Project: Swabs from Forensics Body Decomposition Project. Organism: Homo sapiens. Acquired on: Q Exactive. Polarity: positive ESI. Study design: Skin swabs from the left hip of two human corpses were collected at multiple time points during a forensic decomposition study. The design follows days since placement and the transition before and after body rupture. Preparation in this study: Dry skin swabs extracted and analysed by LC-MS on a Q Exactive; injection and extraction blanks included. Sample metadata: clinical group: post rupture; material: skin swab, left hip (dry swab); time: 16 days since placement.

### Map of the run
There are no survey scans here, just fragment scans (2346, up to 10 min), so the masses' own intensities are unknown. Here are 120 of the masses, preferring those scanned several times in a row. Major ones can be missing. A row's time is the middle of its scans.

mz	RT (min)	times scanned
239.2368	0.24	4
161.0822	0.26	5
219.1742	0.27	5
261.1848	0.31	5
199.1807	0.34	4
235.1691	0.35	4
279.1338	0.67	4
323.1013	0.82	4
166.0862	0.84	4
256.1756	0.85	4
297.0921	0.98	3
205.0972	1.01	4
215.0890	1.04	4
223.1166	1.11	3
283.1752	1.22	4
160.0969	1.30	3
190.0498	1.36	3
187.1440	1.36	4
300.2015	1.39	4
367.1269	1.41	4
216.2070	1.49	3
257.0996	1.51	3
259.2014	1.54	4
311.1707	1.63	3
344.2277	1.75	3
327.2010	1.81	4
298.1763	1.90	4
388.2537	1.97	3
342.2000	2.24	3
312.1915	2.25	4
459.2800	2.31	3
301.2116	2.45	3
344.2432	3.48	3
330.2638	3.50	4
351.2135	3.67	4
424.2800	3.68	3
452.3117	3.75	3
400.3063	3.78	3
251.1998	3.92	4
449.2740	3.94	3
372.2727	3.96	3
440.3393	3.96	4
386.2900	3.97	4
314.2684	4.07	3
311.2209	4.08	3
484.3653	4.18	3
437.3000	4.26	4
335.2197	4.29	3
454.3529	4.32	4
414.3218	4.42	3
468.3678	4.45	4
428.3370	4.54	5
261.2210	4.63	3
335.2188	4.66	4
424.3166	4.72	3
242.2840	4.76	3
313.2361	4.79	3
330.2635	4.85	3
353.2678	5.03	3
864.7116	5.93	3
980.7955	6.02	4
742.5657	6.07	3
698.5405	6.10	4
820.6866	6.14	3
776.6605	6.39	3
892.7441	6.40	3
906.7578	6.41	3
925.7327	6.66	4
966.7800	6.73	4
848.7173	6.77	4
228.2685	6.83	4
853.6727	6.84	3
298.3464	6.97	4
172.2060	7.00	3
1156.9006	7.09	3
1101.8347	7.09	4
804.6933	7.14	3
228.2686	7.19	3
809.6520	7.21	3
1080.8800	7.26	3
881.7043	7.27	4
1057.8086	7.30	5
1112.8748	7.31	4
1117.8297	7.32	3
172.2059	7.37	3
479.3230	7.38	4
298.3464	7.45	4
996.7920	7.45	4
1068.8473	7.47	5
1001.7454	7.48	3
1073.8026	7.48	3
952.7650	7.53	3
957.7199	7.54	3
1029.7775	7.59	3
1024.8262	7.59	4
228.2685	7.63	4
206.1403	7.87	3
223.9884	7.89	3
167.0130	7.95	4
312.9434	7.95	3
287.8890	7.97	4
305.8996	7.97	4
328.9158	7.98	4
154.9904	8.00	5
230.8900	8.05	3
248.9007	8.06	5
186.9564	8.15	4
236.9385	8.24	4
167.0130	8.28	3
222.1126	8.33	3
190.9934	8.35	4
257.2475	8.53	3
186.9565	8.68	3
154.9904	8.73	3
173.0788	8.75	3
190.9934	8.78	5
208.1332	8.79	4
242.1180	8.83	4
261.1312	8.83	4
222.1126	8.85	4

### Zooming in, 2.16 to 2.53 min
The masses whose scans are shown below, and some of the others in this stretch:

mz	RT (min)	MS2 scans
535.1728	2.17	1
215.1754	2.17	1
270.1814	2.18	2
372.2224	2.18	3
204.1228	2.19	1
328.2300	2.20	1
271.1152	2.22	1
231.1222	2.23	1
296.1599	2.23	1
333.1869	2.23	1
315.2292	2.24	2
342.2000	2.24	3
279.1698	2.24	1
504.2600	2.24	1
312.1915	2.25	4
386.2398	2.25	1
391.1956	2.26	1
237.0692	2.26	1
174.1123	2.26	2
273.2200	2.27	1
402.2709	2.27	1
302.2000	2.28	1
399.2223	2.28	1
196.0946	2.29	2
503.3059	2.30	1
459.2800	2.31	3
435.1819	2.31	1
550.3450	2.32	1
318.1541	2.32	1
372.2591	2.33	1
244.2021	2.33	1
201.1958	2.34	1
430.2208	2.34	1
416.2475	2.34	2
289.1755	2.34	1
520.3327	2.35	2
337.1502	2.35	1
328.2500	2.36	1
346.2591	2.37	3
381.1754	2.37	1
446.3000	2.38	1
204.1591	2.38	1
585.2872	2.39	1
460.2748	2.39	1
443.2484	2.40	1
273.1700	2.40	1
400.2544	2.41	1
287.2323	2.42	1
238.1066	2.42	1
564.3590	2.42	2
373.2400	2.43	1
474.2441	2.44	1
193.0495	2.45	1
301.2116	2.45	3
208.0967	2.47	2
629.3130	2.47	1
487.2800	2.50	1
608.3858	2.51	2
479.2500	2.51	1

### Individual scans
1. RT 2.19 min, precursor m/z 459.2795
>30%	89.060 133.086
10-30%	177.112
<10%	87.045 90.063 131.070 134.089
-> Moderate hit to decaethylene glycol, OCCOCCOCCOCCOCCOCCOCCOCCOCCOCCO; C20H42O11 as [M+H]+. The formula is firmer than the structure. Belongs to Organic oxygen compounds / Organooxygen compounds.
Fragment ions: 87.045 C4H7O2+; 89.060 C4H9O2+; 131.070 C6H11O3+; 133.086 C6H13O3+; 177.112 C8H17O4+

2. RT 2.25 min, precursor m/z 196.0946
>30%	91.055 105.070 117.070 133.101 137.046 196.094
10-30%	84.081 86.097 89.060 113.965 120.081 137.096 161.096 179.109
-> C8H15NNaO3+; most likely C8H15NO3 as [M+Na]+. No structure assigned. This ion alone may not settle the call. Estimated probability 0.76.
Fragment ions: 84.081 C5H10N+ (loss of C3H5NaO3); 86.097 C5H12N+ (loss of C3H3NaO3); 89.060 C4H9O2+ (loss of C4H6NNaO); 91.055 C7H7+; 105.070 C8H9+; 120.081 C8H10N+; 196.094 C8H15NNaO3+ (precursor)

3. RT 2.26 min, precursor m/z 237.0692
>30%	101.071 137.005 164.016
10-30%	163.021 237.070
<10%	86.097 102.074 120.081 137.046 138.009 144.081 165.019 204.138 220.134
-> C11H13N2O2S+; most likely C11H12N2O2S as [M+H]+. No structure assigned. Estimated probability 0.77.
Fragment ions: 101.071 C4H9N2O+ (loss of C7H4OS); 120.081 C8H10N+ (loss of C3H3NO2S); 137.005 C7H5OS+ (loss of C4H8N2O); 144.081 C10H10N+ (loss of CH3NO2S); 163.021 C9H7OS+ (loss of C2H6N2O); 164.016 C8H6NOS+ (loss of C3H7NO); 237.070 C11H13N2O2S+ (precursor)

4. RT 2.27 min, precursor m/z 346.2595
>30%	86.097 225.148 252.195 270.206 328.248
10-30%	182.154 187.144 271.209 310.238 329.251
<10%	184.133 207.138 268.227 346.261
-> C18H36NO5+; most likely C18H35NO5 as [M+H]+. No structure assigned. This scan alone may not settle the call. Estimated probability 0.73.
Fragment ions: 86.097 C5H12N+; 182.154 C11H20NO+ (loss of C7H16O4); 184.133 C10H18NO2+ (loss of C8H18O3); 252.195 C15H26NO2+; 268.227 C16H30NO2+ (loss of C2H6O3); 270.206 C15H28NO3+ (loss of C3H8O2); 310.238 C18H32NO3+ (loss of 2 H2O); 328.248 C18H34NO4+ (loss of H2O); 346.261 C18H36NO5+ (precursor)

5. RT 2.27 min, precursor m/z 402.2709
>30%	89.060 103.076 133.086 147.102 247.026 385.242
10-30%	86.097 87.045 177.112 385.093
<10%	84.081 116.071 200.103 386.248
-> The ion is C17H40NO9+. Estimated probability 1.00. Likely class: Organooxygen compounds.
Fragment ions: 87.045 C4H7O2+; 89.060 C4H9O2+; 103.076 C5H11O2+; 133.086 C6H13O3+; 147.102 C7H15O3+; 177.112 C8H17O4+; 385.242 C17H37O9+ (loss of NH3)

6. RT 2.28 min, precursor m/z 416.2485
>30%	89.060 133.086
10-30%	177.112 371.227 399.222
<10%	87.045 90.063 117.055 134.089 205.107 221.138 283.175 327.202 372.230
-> C17H38NO10+; most likely C17H34O10 as [M+NH4]+. No structure assigned. Estimated probability 0.93.
Fragment ions: 87.045 C4H7O2+; 89.060 C4H9O2+; 133.086 C6H13O3+; 177.112 C8H17O4+; 205.107 C9H17O5+; 283.175 C12H27O7+ (loss of C5H11NO3); 371.227 C16H35O9+ (loss of CH3NO); 399.222 C17H35O10+ (loss of NH3)
Chance of each structure for C17H34O10 [M+NH4]+: O=COCCOCCOCCOCCOCCOCCOCCOCCO (in silico) (0.20); not listed (0.80)

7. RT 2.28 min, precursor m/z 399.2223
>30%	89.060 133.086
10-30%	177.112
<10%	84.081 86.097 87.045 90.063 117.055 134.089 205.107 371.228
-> Appears at about the same time as scan 6, and the two masses fit one molecule, C17H34O10, as [M+NH4]+ there and [M+H]+ here. That would make the ion C17H35O10+.
Fragment ions: 87.045 C4H7O2+; 89.060 C4H9O2+; 133.086 C6H13O3+; 177.112 C8H17O4+
Chance of each structure for C17H34O10 [M+H]+: O=COCCOCCOCCOCCOCCOCCOCCOCCO (in silico) (0.18); O=C(O)CCOCCOCCOCCOCCOCCOCCOCCO (0.09); not listed (0.73)

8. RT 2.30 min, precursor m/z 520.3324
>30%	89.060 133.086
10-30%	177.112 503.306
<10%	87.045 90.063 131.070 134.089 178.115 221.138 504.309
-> [M+NH4]+, C22H46O12, OCCOCCOCCOCCOCCOCCOCCOCCOCCOCCOCCO, undecaethylene glycol [level 2]. Compound class: Organooxygen compounds.
Fragment ions: 87.045 C4H7O2+; 89.060 C4H9O2+ from *CCOCCO; 131.070 C6H11O3+; 133.086 C6H13O3+ from *CCOCCOCCO; 177.112 C8H17O4+ from *CCOCCOCCOCCO; 221.138 C10H21O5+ from *CCOCCOCCOCCOCCO; 503.306 C22H47O12+ (loss of NH3)

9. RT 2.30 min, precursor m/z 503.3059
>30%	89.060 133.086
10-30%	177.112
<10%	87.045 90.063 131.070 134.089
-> Appears at about the same time as scan 8, and together they fit one molecule, C22H46O12, as [M+NH4]+ there and [M+H]+ here. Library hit: undecaethylene glycol; C22H46O12; [M+H]+; OCCOCCOCCOCCOCCOCCOCCOCCOCCOCCOCCO.
Fragment ions: 87.045 C4H7O2+; 89.060 C4H9O2+ from *CCOCCO; 131.070 C6H11O3+; 133.086 C6H13O3+ from *CCOCCOCCO; 177.112 C8H17O4+ from *CCOCCOCCOCCO

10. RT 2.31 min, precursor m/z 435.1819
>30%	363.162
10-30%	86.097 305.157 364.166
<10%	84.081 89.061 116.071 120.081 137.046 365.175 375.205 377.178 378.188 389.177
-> Tentative formulas, best first: C24H24FN4O3+, score 0.17. Small ions: 86.097 C5H12N+, 84.081 C5H10N+.

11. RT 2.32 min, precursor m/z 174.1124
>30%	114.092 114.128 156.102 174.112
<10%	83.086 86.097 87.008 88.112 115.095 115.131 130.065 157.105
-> Comes out with scan 2, and together they fit one molecule, C8H15NO3, as [M+Na]+ there and [M+H]+ here. The ion is then C8H16NO3+.
Fragment ions: 88.112 C5H14N+ (loss of C3H2O3); 114.092 C6H12NO+ (loss of C2H4O2); 156.102 C8H14NO2+ (loss of H2O); 174.112 C8H16NO3+ (precursor)
Chance of each structure for C8H15NO3 [M+H]+: 3-(3-methylbutylamino)-3-oxopropanoic acid, CC(C)CCNC(=O)CC(=O)O (0.11); 3-oxo-3-(pentylamino)propanoic acid, CCCCCNC(=O)CC(=O)O (0.05); not listed (0.84)

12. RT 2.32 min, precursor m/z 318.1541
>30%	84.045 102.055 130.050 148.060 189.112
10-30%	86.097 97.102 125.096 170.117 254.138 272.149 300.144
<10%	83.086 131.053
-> C14H24NO7+; most likely C14H23NO7 as [M+H]+. No structure assigned. Estimated probability 1.00. Likely class: Carboxylic acids and derivatives.
Fragment ions: 83.086 C6H11+; 84.045 C4H6NO+; 86.097 C5H12N+; 97.102 C7H13+; 102.055 C4H8NO2+; 125.096 C8H13O+ (loss of C6H11NO6); 130.050 C5H8NO3+ (loss of C9H16O4); 148.060 C5H10NO4+ (loss of C9H14O3); 170.117 C9H16NO2+ (loss of C5H8O5); 189.112 C9H17O4+ (loss of C5H7NO3); 254.138 C13H20NO4+ (loss of CH2O2 + H2O); 272.149 C13H22NO5+ (loss of CH2O2); 300.144 C14H22NO6+ (loss of H2O)
Chance of each structure for C14H23NO7 [M+H]+: O=C(O)CCCCCCCC(=O)NC(CCC(=O)O)C(=O)O (in silico) (0.22); not listed (0.78)

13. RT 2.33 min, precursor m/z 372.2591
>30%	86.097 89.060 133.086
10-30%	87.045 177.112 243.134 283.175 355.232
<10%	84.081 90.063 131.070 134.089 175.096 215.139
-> The ion is C16H38NO8+. Estimated probability 0.93. Likely class: Organooxygen compounds.
Fragment ions: 87.045 C4H7O2+; 89.060 C4H9O2+; 131.070 C6H11O3+; 133.086 C6H13O3+; 175.096 C8H15O4+; 177.112 C8H17O4+; 283.175 C12H27O7+ (loss of C4H11NO); 355.232 C16H35O8+ (loss of NH3)

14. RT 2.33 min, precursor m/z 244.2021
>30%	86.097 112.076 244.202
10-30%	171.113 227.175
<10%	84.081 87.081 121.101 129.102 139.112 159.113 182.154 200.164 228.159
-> Ion C12H26N3O2+; neutral C12H25N3O2, RDBE 2; structure open.
Fragment ions: 84.081 C5H10N+ (loss of C7H16N2O2); 86.097 C5H12N+ (loss of C7H14N2O2); 87.081 C5H11O+ (loss of C7H15N3O); 112.076 C6H10NO+ (loss of C6H16N2O); 121.101 C9H13+; 129.102 C6H13N2O+ (loss of C6H13NO); 139.112 C9H15O+ (loss of C3H11N3O); 159.113 C7H15N2O2+ (loss of C5H11N); 171.113 C8H15N2O2+ (loss of C4H11N); 182.154 C11H20NO+ (loss of CH6N2O); 200.164 C11H22NO2+ (loss of CH4N2); 227.175 C12H23N2O2+ (loss of NH3); 244.202 C12H26N3O2+ (precursor)

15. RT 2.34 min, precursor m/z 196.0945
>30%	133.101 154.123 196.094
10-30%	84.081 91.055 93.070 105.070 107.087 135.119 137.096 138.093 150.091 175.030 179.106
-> The ion is C8H15NNaO3+. This ion alone may not settle the call.

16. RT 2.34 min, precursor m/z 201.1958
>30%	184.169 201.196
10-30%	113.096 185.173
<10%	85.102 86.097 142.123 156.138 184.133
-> C11H25N2O+; most likely C11H24N2O as [M+H]+. No structure assigned. Estimated probability 0.99. Likely class: Carboximidic acids and derivatives.
Fragment ions: 85.102 C6H13+ (loss of C5H12N2O); 86.097 C5H12N+ (loss of C6H13NO); 113.096 C7H13O+ (loss of C4H12N2); 184.169 C11H22NO+ (loss of NH3); 201.196 C11H25N2O+ (precursor)

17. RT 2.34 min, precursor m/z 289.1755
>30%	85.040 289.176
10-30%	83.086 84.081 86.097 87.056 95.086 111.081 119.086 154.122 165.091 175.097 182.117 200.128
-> Tentative formulas, best first: C13H25N2O5+, score 0.60. If right, neutral C13H24N2O5, [M+H]+. Under C13H25N2O5+: peaks explained: 200.128 C10H18NO3+, 182.117 C10H16NO2+, 175.097 C8H15O4+, 165.091 C10H13O2+, 154.122 C9H16NO+, 119.086 C9H11+, 111.081 C7H11O+, 95.086 C7H11+, 87.056 C3H7N2O+, 86.097 C5H12N+, 85.040 C3H5N2O+, 84.081 C5H10N+, 83.086 C6H11+. Mass differences fit C8H13NO5 to 86.097.

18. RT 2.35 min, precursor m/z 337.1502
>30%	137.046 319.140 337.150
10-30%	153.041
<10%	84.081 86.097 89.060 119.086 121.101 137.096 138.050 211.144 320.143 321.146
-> Best ion formula, uncertain: C15H21N4O5+. Estimated probability 0.70.
Fragment ions: 86.097 C5H12N+; 137.046 C5H5N4O+; 153.041 C5H5N4O2+ (loss of C10H16O3); 319.140 C15H19N4O4+ (loss of H2O); 337.150 C15H21N4O5+ (precursor)

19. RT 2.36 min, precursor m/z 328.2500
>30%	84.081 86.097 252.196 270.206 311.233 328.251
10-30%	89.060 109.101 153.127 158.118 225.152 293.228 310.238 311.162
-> Small ions: 109.101 C8H13+, 89.060 C4H9O2+, 86.097 C5H12N+, 84.081 C5H10N+. Commonly read as 89.060 (polyethylene glycol unit), 86.097 (leucine or isoleucine immonium), 84.081 (lysine or pipecolate immonium), though other structures fit.

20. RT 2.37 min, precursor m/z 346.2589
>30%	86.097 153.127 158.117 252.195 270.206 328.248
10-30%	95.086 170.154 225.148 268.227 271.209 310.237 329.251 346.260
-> C18H36NO5+; most likely C18H35NO5 as [M+H]+. No structure assigned. Estimated probability 0.92.
Fragment ions: 86.097 C5H12N+; 95.086 C7H11+; 153.127 C10H17O+ (loss of C8H19NO4); 158.117 C8H16NO2+ (loss of C10H20O3); 170.154 C10H20NO+ (loss of C8H16O4); 252.195 C15H26NO2+; 268.227 C16H30NO2+ (loss of C2H6O3); 270.206 C15H28NO3+ (loss of C3H8O2); 310.237 C18H32NO3+ (loss of 2 H2O); 328.248 C18H34NO4+ (loss of H2O); 346.260 C18H36NO5+ (precursor)
Chance of each structure for C18H35NO5 [M+H]+: CC1CCCC(C)(O)CCCN(C)C(C)C(O)C(C)(O)COC1=O (0.06); CC1CNC(C)C(O)C(C)(O)COC(=O)C(C)CCCC(C)(O)C1 (0.03); CCC1OC(=O)C(C)CCCC(C)(O)CCCNC(C)C(O)C1O (0.03); not listed (0.88)

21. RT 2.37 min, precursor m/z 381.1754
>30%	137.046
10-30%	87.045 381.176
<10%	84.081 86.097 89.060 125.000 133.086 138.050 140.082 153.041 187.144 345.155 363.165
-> Tentative formulas, best first: C17H25N4O6+, score 0.14. Small ions: 89.060 C4H9O2+, 87.045 C4H7O2+, 86.097 C5H12N+.

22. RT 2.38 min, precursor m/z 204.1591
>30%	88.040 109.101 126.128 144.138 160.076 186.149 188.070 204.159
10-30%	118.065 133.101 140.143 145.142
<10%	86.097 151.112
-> C10H22NO3+; most likely C10H21NO3 as [M+H]+. No structure assigned. Estimated probability 0.94. Likely class: Carboxylic acids and derivatives.
Fragment ions: 86.097 C5H12N+ (loss of C5H10O3); 88.040 C3H6NO2+ (loss of C7H16O); 109.101 C8H13+; 126.128 C8H16N+ (loss of C2H6O3); 133.101 C10H13+; 140.143 C9H18N+ (loss of CH2O2 + H2O); 144.138 C8H18NO+ (loss of C2H4O2); 151.112 C10H15O+ (loss of 2 H2O + NH3); 186.149 C10H20NO2+ (loss of H2O); 204.159 C10H22NO3+ (precursor)
Chance of each structure for C10H21NO3 [M+H]+: CCCCCCC(O)C(N)CC(=O)O (in silico) (0.08); CCCCCC(O)CC(N)CC(=O)O (in silico) (0.07); not listed (0.85)

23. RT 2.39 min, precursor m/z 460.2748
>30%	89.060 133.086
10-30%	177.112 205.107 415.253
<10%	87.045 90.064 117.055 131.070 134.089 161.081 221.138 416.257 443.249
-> C19H42NO11+; most likely C19H38O11 as [M+NH4]+. No structure assigned. Estimated probability 0.94. Likely class: Carboxylic acids and derivatives.
Fragment ions: 87.045 C4H7O2+; 89.060 C4H9O2+; 117.055 C5H9O3+; 133.086 C6H13O3+; 177.112 C8H17O4+; 205.107 C9H17O5+; 221.138 C10H21O5+; 415.253 C18H39O10+ (loss of CH3NO); 443.249 C19H39O11+ (loss of NH3)
Chance of each structure for C19H38O11 [M+NH4]+: O=COCCOCCOCCOCCOCCOCCOCCOCCOCCO (in silico) (0.18); O=C(O)CCOCCOCCOCCOCCOCCOCCOCCOCCO (0.12); not listed (0.70)

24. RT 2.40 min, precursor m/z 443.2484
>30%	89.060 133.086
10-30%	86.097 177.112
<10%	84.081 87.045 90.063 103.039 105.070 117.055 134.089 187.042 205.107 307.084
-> Comes out with scan 23, and the two masses fit one molecule, C19H38O11, as [M+NH4]+ there and [M+H]+ here. Going by this scan only: Small ions: 105.070 C8H9+, 89.060 C4H9O2+, 87.045 C4H7O2+, 86.097 C5H12N+. Commonly read as 89.060 (polyethylene glycol unit), though other structures fit.

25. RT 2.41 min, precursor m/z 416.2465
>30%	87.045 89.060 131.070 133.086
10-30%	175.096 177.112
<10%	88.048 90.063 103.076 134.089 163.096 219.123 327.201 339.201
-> C17H38NO10+; most likely C17H34O10 as [M+NH4]+. No structure assigned. Estimated probability 0.73.
Fragment ions: 87.045 C4H7O2+; 89.060 C4H9O2+; 103.076 C5H11O2+; 131.070 C6H11O3+; 133.086 C6H13O3+; 163.096 C7H15O4+; 175.096 C8H15O4+; 177.112 C8H17O4+; 219.123 C10H19O5+; 327.201 C14H31O8+ (loss of C3H7NO2); 339.201 C15H31O8+ (loss of C2H7NO2)
Chance of each structure for C17H34O10 [M+NH4]+: COC(=O)COCCOCCOCCOCCOCCOCCOCCO (0.23); O=C(O)CCOCCOCCOCCOCCOCCOCCOCCO (0.20); not listed (0.57)

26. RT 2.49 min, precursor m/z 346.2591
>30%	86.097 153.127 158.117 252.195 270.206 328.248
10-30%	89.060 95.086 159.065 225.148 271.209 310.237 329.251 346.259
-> C18H36NO5+; most likely C18H35NO5 as [M+H]+. No structure assigned. Estimated probability 0.92.
Fragment ions: 86.097 C5H12N+; 95.086 C7H11+; 153.127 C10H17O+ (loss of C8H19NO4); 158.117 C8H16NO2+ (loss of C10H20O3); 159.065 C7H11O4+ (loss of C11H25NO); 252.195 C15H26NO2+; 270.206 C15H28NO3+ (loss of C3H8O2); 310.237 C18H32NO3+ (loss of 2 H2O); 328.248 C18H34NO4+ (loss of H2O); 346.259 C18H36NO5+ (precursor)
Chance of each structure for C18H35NO5 [M+H]+: CC1CCCC(C)(O)CCCN(C)C(C)C(O)C(C)(O)COC1=O (0.06); CC1CNC(C)C(O)C(C)(O)COC(=O)C(C)CCCC(C)(O)C1 (0.03); CCC1OC(=O)C(C)CCCC(C)(O)CCCNC(C)C(O)C1O (0.03); not listed (0.88)

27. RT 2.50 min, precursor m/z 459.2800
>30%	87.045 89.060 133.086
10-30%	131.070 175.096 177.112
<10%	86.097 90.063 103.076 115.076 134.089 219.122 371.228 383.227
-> Tentative: decaethylene glycol (C20H42O11, [M+H]+), OCCOCCOCCOCCOCCOCCOCCOCCOCCOCCO, or a close isomer.
Fragment ions: 87.045 C4H7O2+; 89.060 C4H9O2+; 131.070 C6H11O3+; 133.086 C6H13O3+; 175.096 C8H15O4+; 177.112 C8H17O4+; 219.122 C10H19O5+; 371.228 C16H35O9+ (loss of C4H8O2)

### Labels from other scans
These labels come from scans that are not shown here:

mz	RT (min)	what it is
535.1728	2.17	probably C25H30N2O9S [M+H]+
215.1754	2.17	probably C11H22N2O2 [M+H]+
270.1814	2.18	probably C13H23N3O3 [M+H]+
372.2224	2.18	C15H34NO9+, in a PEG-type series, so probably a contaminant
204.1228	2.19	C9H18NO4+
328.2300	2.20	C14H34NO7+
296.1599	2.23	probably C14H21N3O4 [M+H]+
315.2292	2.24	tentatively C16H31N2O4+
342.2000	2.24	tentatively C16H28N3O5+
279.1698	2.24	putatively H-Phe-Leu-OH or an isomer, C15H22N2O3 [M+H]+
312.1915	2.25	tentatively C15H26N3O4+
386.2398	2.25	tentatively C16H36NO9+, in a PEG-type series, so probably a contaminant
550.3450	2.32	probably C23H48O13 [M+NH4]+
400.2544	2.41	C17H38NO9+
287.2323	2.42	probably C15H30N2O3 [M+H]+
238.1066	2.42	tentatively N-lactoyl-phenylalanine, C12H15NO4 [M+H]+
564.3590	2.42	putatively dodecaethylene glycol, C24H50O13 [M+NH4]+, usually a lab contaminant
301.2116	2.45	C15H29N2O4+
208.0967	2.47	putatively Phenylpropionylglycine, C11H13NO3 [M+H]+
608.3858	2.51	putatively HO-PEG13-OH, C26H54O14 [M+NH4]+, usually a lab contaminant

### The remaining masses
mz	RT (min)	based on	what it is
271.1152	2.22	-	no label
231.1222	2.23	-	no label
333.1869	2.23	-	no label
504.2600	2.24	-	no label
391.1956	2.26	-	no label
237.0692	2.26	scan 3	probably C11H12N2O2S [M+H]+
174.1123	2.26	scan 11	probably C8H15NO3 [M+H]+
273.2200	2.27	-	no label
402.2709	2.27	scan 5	C17H40NO9+
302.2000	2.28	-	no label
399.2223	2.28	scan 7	probably C17H34O10 [M+H]+, in a PEG-type series, so probably a contaminant
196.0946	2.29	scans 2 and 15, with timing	probably [M+Na]+ of the molecule that gives 174.1123 (C8H15NO3)
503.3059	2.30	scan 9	putatively undecaethylene glycol, C22H46O12 [M+H]+, usually a lab contaminant
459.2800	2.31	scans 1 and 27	tentatively decaethylene glycol or an isomer, C20H42O11 [M+H]+, usually a lab contaminant
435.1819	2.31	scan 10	no label
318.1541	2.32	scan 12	probably C14H23NO7 [M+H]+
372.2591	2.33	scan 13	C16H38NO8+
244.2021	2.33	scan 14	C12H26N3O2+
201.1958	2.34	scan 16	probably C11H24N2O [M+H]+
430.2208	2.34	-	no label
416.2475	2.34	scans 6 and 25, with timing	probably [M+NH4]+ of the molecule that gives 399.2223 (C17H34O10), in a PEG-type series, so probably a contaminant
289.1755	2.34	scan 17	no label
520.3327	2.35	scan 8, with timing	probably [M+NH4]+ of the molecule that gives 503.3059 (putatively undecaethylene glycol), usually a lab contaminant
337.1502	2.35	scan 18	tentatively C15H21N4O5+
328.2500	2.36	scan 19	no label
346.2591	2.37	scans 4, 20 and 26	probably C18H35NO5 [M+H]+
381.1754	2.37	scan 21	no label
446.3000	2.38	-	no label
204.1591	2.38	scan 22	probably C10H21NO3 [M+H]+
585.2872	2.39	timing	probably [M+K]+ of the molecule that gives 564.3590 (putatively dodecaethylene glycol), usually a lab contaminant
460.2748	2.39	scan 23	probably C19H38O11 [M+NH4]+, in a PEG-type series, so probably a contaminant
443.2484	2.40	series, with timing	probably [M+H]+ of the molecule that gives 460.2748 (C19H38O11), in a PEG-type series, so probably a contaminant
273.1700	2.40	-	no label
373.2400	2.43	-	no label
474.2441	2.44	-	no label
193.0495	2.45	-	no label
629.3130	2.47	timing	probably [M+K]+ of the molecule that gives 608.3858 (putatively HO-PEG13-OH), usually a lab contaminant
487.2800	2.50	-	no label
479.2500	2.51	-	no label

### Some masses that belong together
- At 2.26 min, 2 masses probably come from one molecule, C8H15NO3: 174.1123 [M+H]+ and 196.0946 [M+Na]+.
- At 2.28 min, 2 masses probably come from one molecule, C17H34O10, in a PEG-type series, so probably a contaminant: 399.2223 [M+H]+ and 416.2475 [M+NH4]+.
- At 2.30 min, 2 masses probably come from one molecule, putatively undecaethylene glycol (C22H46O12), usually a lab contaminant: 503.3059 [M+H]+ and 520.3327 [M+NH4]+.
- At 2.39 min, 2 masses probably come from one molecule, C19H38O11, in a PEG-type series, so probably a contaminant: 460.2748 [M+NH4]+ and 443.2484 [M+H]+.
- At 2.42 min, 2 masses probably come from one molecule, putatively dodecaethylene glycol (C24H50O13), usually a lab contaminant: 564.3590 [M+NH4]+ and 585.2872 [M+K]+.
- At 2.51 min, 2 masses probably come from one molecule, putatively HO-PEG13-OH (C26H54O14), usually a lab contaminant: 608.3858 [M+NH4]+ and 629.3130 [M+K]+.